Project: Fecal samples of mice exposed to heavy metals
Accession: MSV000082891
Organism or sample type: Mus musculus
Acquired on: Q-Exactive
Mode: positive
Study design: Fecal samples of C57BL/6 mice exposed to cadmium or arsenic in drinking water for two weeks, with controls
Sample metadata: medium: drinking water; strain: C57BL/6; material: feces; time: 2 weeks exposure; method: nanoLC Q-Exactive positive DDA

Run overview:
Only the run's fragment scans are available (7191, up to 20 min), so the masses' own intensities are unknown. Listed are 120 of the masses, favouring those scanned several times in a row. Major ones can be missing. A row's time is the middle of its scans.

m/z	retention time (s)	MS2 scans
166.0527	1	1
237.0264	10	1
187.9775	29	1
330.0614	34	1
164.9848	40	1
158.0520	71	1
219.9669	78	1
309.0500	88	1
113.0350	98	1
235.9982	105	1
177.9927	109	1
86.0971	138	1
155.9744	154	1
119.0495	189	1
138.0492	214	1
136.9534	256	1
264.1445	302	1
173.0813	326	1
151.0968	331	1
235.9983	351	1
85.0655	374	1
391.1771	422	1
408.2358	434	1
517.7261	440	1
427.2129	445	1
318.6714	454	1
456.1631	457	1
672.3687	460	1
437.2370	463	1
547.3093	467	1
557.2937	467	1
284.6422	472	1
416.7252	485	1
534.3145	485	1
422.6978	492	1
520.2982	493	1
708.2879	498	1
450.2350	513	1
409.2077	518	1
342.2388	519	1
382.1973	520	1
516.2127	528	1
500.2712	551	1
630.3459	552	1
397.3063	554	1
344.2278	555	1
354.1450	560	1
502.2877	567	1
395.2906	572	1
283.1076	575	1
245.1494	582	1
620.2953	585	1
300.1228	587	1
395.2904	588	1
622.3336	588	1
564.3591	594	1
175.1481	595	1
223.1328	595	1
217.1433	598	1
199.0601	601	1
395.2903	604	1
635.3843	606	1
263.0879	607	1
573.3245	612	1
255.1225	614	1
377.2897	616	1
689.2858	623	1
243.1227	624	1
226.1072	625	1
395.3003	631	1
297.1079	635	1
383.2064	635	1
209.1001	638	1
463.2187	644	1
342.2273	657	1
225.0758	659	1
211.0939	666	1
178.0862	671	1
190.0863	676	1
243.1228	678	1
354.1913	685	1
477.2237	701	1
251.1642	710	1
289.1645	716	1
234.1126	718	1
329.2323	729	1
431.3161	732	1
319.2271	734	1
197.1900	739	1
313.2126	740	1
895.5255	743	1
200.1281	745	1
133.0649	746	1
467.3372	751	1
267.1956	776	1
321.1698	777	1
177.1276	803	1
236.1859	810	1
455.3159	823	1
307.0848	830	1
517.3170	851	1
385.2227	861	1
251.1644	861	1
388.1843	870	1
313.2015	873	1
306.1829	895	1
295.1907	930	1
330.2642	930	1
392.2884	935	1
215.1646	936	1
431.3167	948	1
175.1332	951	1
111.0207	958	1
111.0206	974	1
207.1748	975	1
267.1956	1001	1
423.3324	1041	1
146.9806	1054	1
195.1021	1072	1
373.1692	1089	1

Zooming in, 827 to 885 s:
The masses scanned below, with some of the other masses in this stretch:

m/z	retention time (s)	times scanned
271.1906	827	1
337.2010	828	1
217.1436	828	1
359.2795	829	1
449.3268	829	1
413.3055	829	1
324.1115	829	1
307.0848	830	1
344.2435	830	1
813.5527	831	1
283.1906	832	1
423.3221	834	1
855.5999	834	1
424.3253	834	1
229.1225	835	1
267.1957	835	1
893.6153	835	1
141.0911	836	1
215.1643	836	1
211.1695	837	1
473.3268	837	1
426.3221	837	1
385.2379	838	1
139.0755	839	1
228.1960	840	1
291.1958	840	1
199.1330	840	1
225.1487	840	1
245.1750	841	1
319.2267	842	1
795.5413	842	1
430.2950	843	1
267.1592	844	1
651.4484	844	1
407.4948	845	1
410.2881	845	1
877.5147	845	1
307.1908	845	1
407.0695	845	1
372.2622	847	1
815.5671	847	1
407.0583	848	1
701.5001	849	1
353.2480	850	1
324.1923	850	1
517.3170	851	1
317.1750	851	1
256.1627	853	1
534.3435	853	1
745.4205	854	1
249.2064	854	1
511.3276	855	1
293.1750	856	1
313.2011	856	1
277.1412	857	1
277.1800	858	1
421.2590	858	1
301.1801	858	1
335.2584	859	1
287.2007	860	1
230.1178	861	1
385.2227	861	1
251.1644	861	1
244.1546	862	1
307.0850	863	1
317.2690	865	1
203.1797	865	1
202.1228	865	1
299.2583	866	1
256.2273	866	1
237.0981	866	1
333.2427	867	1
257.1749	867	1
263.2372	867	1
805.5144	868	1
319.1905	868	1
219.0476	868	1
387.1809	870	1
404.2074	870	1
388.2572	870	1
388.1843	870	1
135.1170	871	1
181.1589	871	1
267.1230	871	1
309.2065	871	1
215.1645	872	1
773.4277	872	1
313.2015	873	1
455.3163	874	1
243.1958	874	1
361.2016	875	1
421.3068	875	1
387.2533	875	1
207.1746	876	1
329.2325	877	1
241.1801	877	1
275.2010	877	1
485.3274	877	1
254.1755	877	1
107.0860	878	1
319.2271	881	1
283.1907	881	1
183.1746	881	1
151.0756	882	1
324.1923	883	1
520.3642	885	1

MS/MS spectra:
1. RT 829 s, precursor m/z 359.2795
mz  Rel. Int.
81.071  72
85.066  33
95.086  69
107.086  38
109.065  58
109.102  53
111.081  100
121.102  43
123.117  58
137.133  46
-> Fragments with one fitting formula: 123.117 C9H15+, 111.081 C7H11O+, 109.065 C7H9O+, 95.086 C7H11+, 81.071 C6H9+.

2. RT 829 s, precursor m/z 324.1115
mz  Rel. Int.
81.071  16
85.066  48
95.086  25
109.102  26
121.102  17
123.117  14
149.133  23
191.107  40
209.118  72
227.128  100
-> Fragments with one fitting formula: 149.133 C11H17+, 121.102 C9H13+, 109.102 C8H13+, 95.086 C7H11+, 85.066 C5H9O+. Candidate ion formulas, none certain: C15H19ClN3O3+ 0.19.

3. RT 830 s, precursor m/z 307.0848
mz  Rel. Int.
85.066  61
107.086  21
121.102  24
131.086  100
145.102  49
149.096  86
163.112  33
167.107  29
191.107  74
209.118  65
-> Tentative composition C12H19O7S+.
Structure candidates for C12H18O7S [M+H]+, most likely first:
Sulfo jasmonate, O=C(O)CC1CCC(=O)C1CC=CCCOS(=O)(=O)O: 0.24
CC(C=CCC1C(=O)CCC1CC(=O)O)OS(=O)(=O)O: 0.06
something else: 0.70

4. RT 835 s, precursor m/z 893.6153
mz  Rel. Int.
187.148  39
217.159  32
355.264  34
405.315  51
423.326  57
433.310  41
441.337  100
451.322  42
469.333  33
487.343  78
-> No confident match or formula.

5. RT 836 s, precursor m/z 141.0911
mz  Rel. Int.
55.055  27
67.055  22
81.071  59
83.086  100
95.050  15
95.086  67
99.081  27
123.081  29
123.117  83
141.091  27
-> Mass differences fit H2O to 123.081, C2H2O to 99.081, CH2O2 to 95.086, C2H4O2 to 81.071. C8H13O2+; most likely C8H12O2 as [M+H]+. No structure assigned.

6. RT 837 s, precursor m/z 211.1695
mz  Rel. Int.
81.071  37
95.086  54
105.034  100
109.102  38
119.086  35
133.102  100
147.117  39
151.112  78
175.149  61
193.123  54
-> Mass differences fit 2 H2O to 175.149. C13H23O2+; most likely C13H22O2 as [M+H]+. No structure assigned.

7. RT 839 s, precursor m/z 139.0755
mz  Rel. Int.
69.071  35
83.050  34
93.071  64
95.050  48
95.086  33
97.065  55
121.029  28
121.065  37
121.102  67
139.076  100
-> Mass differences fit H2O to 121.065, C2H2O to 97.065, CO2 to 95.086, CH2O2 to 93.071. C8H11O2+; most likely C8H10O2 as [M+H]+. No structure assigned.

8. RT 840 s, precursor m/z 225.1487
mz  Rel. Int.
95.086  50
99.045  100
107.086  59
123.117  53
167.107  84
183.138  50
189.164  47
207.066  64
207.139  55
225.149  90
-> Mass differences fit H2O to 207.139, C2H2O to 183.138. C13H21O3+; most likely C13H20O3 as [M+H]+. No structure assigned.

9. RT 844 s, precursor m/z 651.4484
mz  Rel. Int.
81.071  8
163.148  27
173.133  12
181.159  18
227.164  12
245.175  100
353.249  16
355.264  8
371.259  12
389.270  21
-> Fragments with one fitting formula: 173.133 C13H17+, 163.148 C12H19+, 81.071 C6H9+. Candidate ion formulas, none certain: C37H63O9+ 0.77. Top candidate: [M+H]+ of C37H62O9.

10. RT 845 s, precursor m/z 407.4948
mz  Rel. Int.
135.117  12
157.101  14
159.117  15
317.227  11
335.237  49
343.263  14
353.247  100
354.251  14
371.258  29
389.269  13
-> Fragments with one fitting formula: 159.117 C12H15+, 157.101 C12H13+, 135.117 C10H15+.

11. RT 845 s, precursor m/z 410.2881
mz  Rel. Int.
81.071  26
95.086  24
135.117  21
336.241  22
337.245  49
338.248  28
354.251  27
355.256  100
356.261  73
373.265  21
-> Fragments with one fitting formula: 135.117 C10H15+, 95.086 C7H11+, 81.071 C6H9+.

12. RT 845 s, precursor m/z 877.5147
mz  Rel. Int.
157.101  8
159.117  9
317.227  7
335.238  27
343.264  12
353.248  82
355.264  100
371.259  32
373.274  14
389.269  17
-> Fragments with one fitting formula: 159.117 C12H15+, 157.101 C12H13+.

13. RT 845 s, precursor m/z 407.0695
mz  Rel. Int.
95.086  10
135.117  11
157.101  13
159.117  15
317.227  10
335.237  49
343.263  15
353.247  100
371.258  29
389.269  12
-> Fragments with one fitting formula: 159.117 C12H15+, 157.101 C12H13+, 135.117 C10H15+, 95.086 C7H11+.

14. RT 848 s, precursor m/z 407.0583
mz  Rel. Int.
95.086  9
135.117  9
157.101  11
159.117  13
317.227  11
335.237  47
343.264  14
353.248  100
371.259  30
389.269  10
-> Fragments with one fitting formula: 159.117 C12H15+, 157.101 C12H13+, 135.117 C10H15+, 95.086 C7H11+.

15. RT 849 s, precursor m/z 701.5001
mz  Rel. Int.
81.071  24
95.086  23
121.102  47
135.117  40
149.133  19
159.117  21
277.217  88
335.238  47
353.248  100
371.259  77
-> Tentative composition C42H69O8+. Class: Steroids and steroid derivatives.

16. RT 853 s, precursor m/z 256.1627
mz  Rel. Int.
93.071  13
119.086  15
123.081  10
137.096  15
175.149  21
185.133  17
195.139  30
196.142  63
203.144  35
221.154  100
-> Mass differences fit C2H4O2 to 196.142. The ion is C14H23O4+. What was isolated is the M+1 isotope of that ion.

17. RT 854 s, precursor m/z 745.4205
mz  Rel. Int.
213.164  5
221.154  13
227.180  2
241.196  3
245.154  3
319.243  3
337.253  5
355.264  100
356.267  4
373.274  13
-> Candidate ion formulas, none certain: C41H61O12+ 0.09.

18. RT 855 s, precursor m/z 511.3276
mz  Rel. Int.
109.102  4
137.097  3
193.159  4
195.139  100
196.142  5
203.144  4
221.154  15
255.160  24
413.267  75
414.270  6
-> Tentative composition C28H47O8+.

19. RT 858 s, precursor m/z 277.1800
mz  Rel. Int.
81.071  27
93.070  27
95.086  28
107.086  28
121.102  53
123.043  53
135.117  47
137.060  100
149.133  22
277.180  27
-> Fragments with one fitting formula: 135.117 C10H15+, 121.102 C9H13+, 107.086 C8H11+, 95.086 C7H11+, 81.071 C6H9+.

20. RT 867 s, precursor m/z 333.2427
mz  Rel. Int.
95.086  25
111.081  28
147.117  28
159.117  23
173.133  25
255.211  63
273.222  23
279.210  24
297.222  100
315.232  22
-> C21H33O3+; most likely C21H32O3 as [M+H]+. No structure assigned. Class: Steroids and steroid derivatives.

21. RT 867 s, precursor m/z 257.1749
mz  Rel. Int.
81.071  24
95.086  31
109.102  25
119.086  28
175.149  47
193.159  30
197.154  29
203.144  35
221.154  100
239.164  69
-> Mass differences fit H2O to 239.164, 2 H2O to 221.154, 3 H2O to 203.144, CH2O2 + H2O to 193.159. Tentatively the lipid FA 14:2;O2 (C14H24O4, [M+H]+).

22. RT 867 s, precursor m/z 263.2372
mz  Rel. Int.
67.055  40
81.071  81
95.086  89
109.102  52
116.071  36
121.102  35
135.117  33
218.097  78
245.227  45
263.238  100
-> Mass differences fit H2O to 245.227. Fragments with one fitting formula: 121.102 C9H13+, 109.102 C8H13+, 95.086 C7H11+, 81.071 C6H9+, 67.055 C5H7+.

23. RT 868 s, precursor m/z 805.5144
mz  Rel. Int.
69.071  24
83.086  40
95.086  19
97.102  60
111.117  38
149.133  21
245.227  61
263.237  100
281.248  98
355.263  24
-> Fragments with one fitting formula: 149.133 C11H17+, 111.117 C8H15+, 97.102 C7H13+, 83.086 C6H11+, 69.071 C5H9+.

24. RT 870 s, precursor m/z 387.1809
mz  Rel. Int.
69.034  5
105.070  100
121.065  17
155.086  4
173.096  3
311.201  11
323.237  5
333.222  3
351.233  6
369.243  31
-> Tentatively Cc1ccc(C2OC3COC(c4ccc(C)cc4)OC3C(C(O)CO)O2)cc1 or a related isomer (C22H26O6, [M+H]+).
Structure candidates for C22H26O6 [M+H]+, most likely first:
Cc1ccc(C2OC3COC(c4ccc(C)cc4)OC3C(C(O)CO)O2)cc1: 0.38
Cc1ccc(C2OCC(C(O)C(O)C3COC(c4ccc(C)cc4)O3)O2)cc1: 0.04
Cc1ccc(C2OCC(C3OC(c4ccc(C)cc4)OC3C(O)CO)O2)cc1: 0.04
something else: 0.54

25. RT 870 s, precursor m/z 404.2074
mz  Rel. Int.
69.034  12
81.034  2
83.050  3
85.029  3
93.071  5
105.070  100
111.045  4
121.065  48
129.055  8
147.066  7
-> Appears at about the same time as scan 24, and together they fit one molecule, C22H26O6, as [M+H]+ there and [M+NH4]+ here. That would make the ion C22H30NO6+.
Structure candidates for C22H26O6 [M+NH4]+, most likely first:
Cc1ccc(C2OC3COC(c4ccc(C)cc4)OC3C(C(O)CO)O2)cc1: 0.47
Cc1ccc(C2OCC(C(O)C(O)C3COC(c4ccc(C)cc4)O3)O2)cc1: 0.09
Cc1ccccc1C1OC2COC(c3ccccc3C)OC2C(C(O)CO)O1: 0.04
Cc1ccc(C2OCC(C3OC(c4ccc(C)cc4)OC3C(O)CO)O2)cc1: 0.03
something else: 0.37

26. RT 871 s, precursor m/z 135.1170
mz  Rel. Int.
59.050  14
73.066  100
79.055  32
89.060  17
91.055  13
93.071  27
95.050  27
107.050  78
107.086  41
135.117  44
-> Mass differences fit C2H4 to 107.086, C3H6 to 93.071, C4H8 to 79.055. The ion is C10H15+.

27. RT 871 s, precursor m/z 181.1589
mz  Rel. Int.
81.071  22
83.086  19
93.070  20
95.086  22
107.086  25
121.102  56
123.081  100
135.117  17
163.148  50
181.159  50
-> The ion is C12H21O+.

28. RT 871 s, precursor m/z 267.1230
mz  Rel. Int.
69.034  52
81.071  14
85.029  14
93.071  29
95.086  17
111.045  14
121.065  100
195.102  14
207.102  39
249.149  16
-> The ion is C14H19O5+.
Structure candidates, most likely first:
CC=CC=CC=CC(=O)OC1COC2C(O)COC12 as [M+H]+: 0.08
OCC1OC(OCCc2ccc(O)cc2)CC(O)C1O as [M+H-H2O]+: 0.04
something else: 0.88

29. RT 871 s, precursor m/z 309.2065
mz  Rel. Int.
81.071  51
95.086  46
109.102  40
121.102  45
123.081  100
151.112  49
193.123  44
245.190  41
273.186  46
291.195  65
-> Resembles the [M+H-2H2O]+ spectrum of FA 18:2;O3 (m/z 293.2111); the precursor differs by +O. That gives C18H29O4+. The link is tentative.

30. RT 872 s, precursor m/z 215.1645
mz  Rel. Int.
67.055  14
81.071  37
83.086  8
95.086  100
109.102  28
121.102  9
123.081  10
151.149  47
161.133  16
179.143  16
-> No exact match. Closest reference: 3-Hydroxydecanoic acid, CCCCCCCC(O)CC(=O)O ([M+H]+ 189.1485), shifted by +26.0157 (+C2H2). Ion C12H23O3+, neutral C12H22O3. Treat the relationship as a lead only.

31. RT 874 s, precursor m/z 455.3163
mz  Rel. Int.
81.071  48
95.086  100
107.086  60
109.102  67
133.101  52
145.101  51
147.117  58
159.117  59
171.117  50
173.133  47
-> The ion is C29H43O4+.

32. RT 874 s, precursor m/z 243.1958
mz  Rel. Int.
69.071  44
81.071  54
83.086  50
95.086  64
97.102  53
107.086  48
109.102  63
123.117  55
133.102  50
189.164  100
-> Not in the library, but it fragments like 16-hydroxypalmitic acid (O=C(O)CCCCCCCCCCCCCCCO) offset by -30.0470 = -C2H6. Ion C14H27O3+, neutral C14H26O3. The formula is firmer than the structure.

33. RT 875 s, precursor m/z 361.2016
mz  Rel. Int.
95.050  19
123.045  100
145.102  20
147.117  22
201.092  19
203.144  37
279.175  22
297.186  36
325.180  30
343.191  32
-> The ion is C21H29O5+. Class: Prenol lipids.

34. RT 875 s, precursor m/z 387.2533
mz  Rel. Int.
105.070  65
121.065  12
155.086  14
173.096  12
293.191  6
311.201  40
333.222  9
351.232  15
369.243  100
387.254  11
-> The ion is C24H35O4+. Class: Steroids and steroid derivatives.

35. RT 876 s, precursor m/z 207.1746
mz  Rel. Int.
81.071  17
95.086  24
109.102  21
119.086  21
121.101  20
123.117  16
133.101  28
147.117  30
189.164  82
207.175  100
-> The ion is C14H23O+.

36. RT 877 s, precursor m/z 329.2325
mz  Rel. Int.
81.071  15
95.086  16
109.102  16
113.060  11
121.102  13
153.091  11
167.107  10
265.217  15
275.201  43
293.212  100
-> The ion is C18H33O5+. Class: Fatty Acyls.

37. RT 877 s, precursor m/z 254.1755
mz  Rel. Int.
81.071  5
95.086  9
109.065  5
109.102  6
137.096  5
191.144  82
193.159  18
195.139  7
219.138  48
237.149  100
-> C14H24NO3+; most likely C14H20O3 as [M+NH4]+. No structure assigned.

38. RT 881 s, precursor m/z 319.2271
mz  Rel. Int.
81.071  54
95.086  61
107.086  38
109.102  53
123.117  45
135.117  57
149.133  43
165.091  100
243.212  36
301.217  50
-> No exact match. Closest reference: ChenoDeoxyCholic acid, CC(CCC(=O)O)C1CCC2C3C(O)CC4CC(O)CCC4(C)C3CCC12C ([M+H-H2O]+ 375.2894), shifted by -56.0626 (-C4H8). Ion formula C20H31O3+. Treat the relationship as a lead only.

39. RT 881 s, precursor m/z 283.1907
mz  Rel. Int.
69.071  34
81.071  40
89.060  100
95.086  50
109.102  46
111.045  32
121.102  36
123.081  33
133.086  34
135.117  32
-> C16H27O4+; most likely C16H26O4 as [M+H]+. No structure assigned.

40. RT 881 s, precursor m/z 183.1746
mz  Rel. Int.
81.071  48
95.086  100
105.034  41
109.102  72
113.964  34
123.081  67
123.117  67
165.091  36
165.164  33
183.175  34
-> C12H23O+; most likely C12H22O as [M+H]+. No structure assigned.

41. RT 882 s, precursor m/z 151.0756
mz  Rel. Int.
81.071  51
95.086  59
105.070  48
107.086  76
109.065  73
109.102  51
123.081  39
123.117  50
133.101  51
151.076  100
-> The ion is C9H11O2+.

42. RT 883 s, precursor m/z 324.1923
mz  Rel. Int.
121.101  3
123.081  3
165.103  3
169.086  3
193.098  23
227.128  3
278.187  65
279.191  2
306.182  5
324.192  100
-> C16H26N3O4+; most likely C16H25N3O4 as [M+H]+. No structure assigned. Class: Carboxylic acids and derivatives.

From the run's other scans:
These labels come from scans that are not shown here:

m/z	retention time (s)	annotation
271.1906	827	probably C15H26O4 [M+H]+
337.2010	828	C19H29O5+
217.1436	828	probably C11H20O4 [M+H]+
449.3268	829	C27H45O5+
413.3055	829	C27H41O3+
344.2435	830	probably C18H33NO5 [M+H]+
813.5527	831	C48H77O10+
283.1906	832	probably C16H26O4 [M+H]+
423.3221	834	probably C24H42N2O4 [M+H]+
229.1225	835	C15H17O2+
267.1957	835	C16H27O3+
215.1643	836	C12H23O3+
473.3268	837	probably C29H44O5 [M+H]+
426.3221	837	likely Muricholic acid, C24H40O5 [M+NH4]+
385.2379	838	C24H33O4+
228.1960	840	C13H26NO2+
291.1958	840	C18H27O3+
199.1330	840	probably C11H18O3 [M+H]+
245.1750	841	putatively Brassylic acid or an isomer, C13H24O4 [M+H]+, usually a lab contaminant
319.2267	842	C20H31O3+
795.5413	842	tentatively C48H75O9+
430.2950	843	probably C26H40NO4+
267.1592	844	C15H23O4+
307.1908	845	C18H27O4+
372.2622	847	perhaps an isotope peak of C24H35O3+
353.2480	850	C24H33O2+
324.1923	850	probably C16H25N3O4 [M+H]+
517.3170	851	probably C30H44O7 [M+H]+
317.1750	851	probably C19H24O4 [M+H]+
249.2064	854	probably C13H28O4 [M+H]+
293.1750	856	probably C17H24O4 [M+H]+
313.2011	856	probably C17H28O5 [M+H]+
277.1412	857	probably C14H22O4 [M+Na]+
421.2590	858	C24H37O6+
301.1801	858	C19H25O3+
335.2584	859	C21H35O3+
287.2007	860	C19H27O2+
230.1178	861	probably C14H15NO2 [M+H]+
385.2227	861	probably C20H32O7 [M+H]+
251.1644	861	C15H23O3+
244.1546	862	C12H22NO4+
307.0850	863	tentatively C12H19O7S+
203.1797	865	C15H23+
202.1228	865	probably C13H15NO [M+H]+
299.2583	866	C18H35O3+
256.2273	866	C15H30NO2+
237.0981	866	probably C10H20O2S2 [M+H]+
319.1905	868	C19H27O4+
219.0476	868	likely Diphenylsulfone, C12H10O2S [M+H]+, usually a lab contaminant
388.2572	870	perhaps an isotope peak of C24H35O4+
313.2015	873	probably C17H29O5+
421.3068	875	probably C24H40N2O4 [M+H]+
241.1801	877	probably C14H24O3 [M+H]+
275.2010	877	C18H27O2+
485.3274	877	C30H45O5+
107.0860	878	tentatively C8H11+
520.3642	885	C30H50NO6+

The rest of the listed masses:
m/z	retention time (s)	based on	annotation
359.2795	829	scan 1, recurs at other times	not assigned (perhaps background, or a peak's tail)
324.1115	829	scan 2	not assigned
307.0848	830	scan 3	tentatively C12H19O7S+
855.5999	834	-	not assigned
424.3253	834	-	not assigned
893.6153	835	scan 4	not assigned
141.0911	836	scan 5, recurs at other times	probably C8H12O2 [M+H]+ (perhaps background, or a peak's tail)
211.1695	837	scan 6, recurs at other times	probably C13H22O2 [M+H]+ (perhaps background, or a peak's tail)
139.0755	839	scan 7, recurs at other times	probably C8H10O2 [M+H]+ (perhaps background, or a peak's tail)
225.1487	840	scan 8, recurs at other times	probably C13H20O3 [M+H]+ (perhaps background, or a peak's tail)
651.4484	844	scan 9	not assigned
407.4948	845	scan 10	not assigned
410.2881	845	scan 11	not assigned
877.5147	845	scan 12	not assigned
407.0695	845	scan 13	not assigned
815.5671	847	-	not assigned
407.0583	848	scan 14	not assigned
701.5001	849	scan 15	tentatively C42H69O8+
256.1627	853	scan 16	perhaps an isotope peak of C14H23O4+
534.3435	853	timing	probably [M+NH4]+ of the molecule that gives 517.3170 (C30H44O7)
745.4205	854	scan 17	not assigned
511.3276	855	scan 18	tentatively C28H47O8+
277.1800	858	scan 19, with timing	probably [M+H-2H2O]+ of the molecule that gives 313.2011 (C17H28O5)
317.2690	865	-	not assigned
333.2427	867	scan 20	probably C21H32O3 [M+H]+
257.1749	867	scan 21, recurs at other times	tentatively FA 14:2;O2, C14H24O4 [M+H]+ (perhaps background, or a peak's tail)
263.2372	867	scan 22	not assigned
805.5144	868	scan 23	not assigned
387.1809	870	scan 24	tentatively Cc1ccc(C2OC3COC(c4ccc(C)cc4)OC3C(C(O)CO)O2)cc1 or an isomer, C22H26O6 [M+H]+
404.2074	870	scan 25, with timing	probably [M+NH4]+ of the molecule that gives 387.1809 (C22H26O6)
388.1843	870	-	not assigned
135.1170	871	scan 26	probably C10H15+
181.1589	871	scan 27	C12H21O+
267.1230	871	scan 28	C14H19O5+
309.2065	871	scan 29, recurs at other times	C18H29O4+ (perhaps background, or a peak's tail)
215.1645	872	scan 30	probably C12H22O3 [M+H]+
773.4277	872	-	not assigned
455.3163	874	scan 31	C29H43O4+
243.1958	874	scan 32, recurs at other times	C14H27O3+ (perhaps background, or a peak's tail)
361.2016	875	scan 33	C21H29O5+
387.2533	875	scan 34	C24H35O4+
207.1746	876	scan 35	C14H23O+
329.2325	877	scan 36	C18H33O5+
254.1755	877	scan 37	probably C14H20O3 [M+NH4]+
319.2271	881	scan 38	C20H31O3+
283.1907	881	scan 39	probably C16H26O4 [M+H]+
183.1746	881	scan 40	probably C12H22O [M+H]+
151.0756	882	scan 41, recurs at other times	C9H11O2+ (perhaps background, or a peak's tail)
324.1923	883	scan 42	probably C16H25N3O4 [M+H]+

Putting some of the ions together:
- At 851 s, 2 masses probably come from one molecule, C30H44O7: 517.3170 [M+H]+ and 534.3435 [M+NH4]+.
- At 856 s, 2 masses probably come from one molecule, C17H28O5: 313.2011 [M+H]+ and 277.1800 [M+H-2H2O]+.
- At 870 s, 2 masses probably come from one molecule, tentatively Cc1ccc(C2OC3COC(c4ccc(C)cc4)OC3C(C(O)CO)O2)cc1 or an isomer (C22H26O6): 387.1809 [M+H]+ and 404.2074 [M+NH4]+.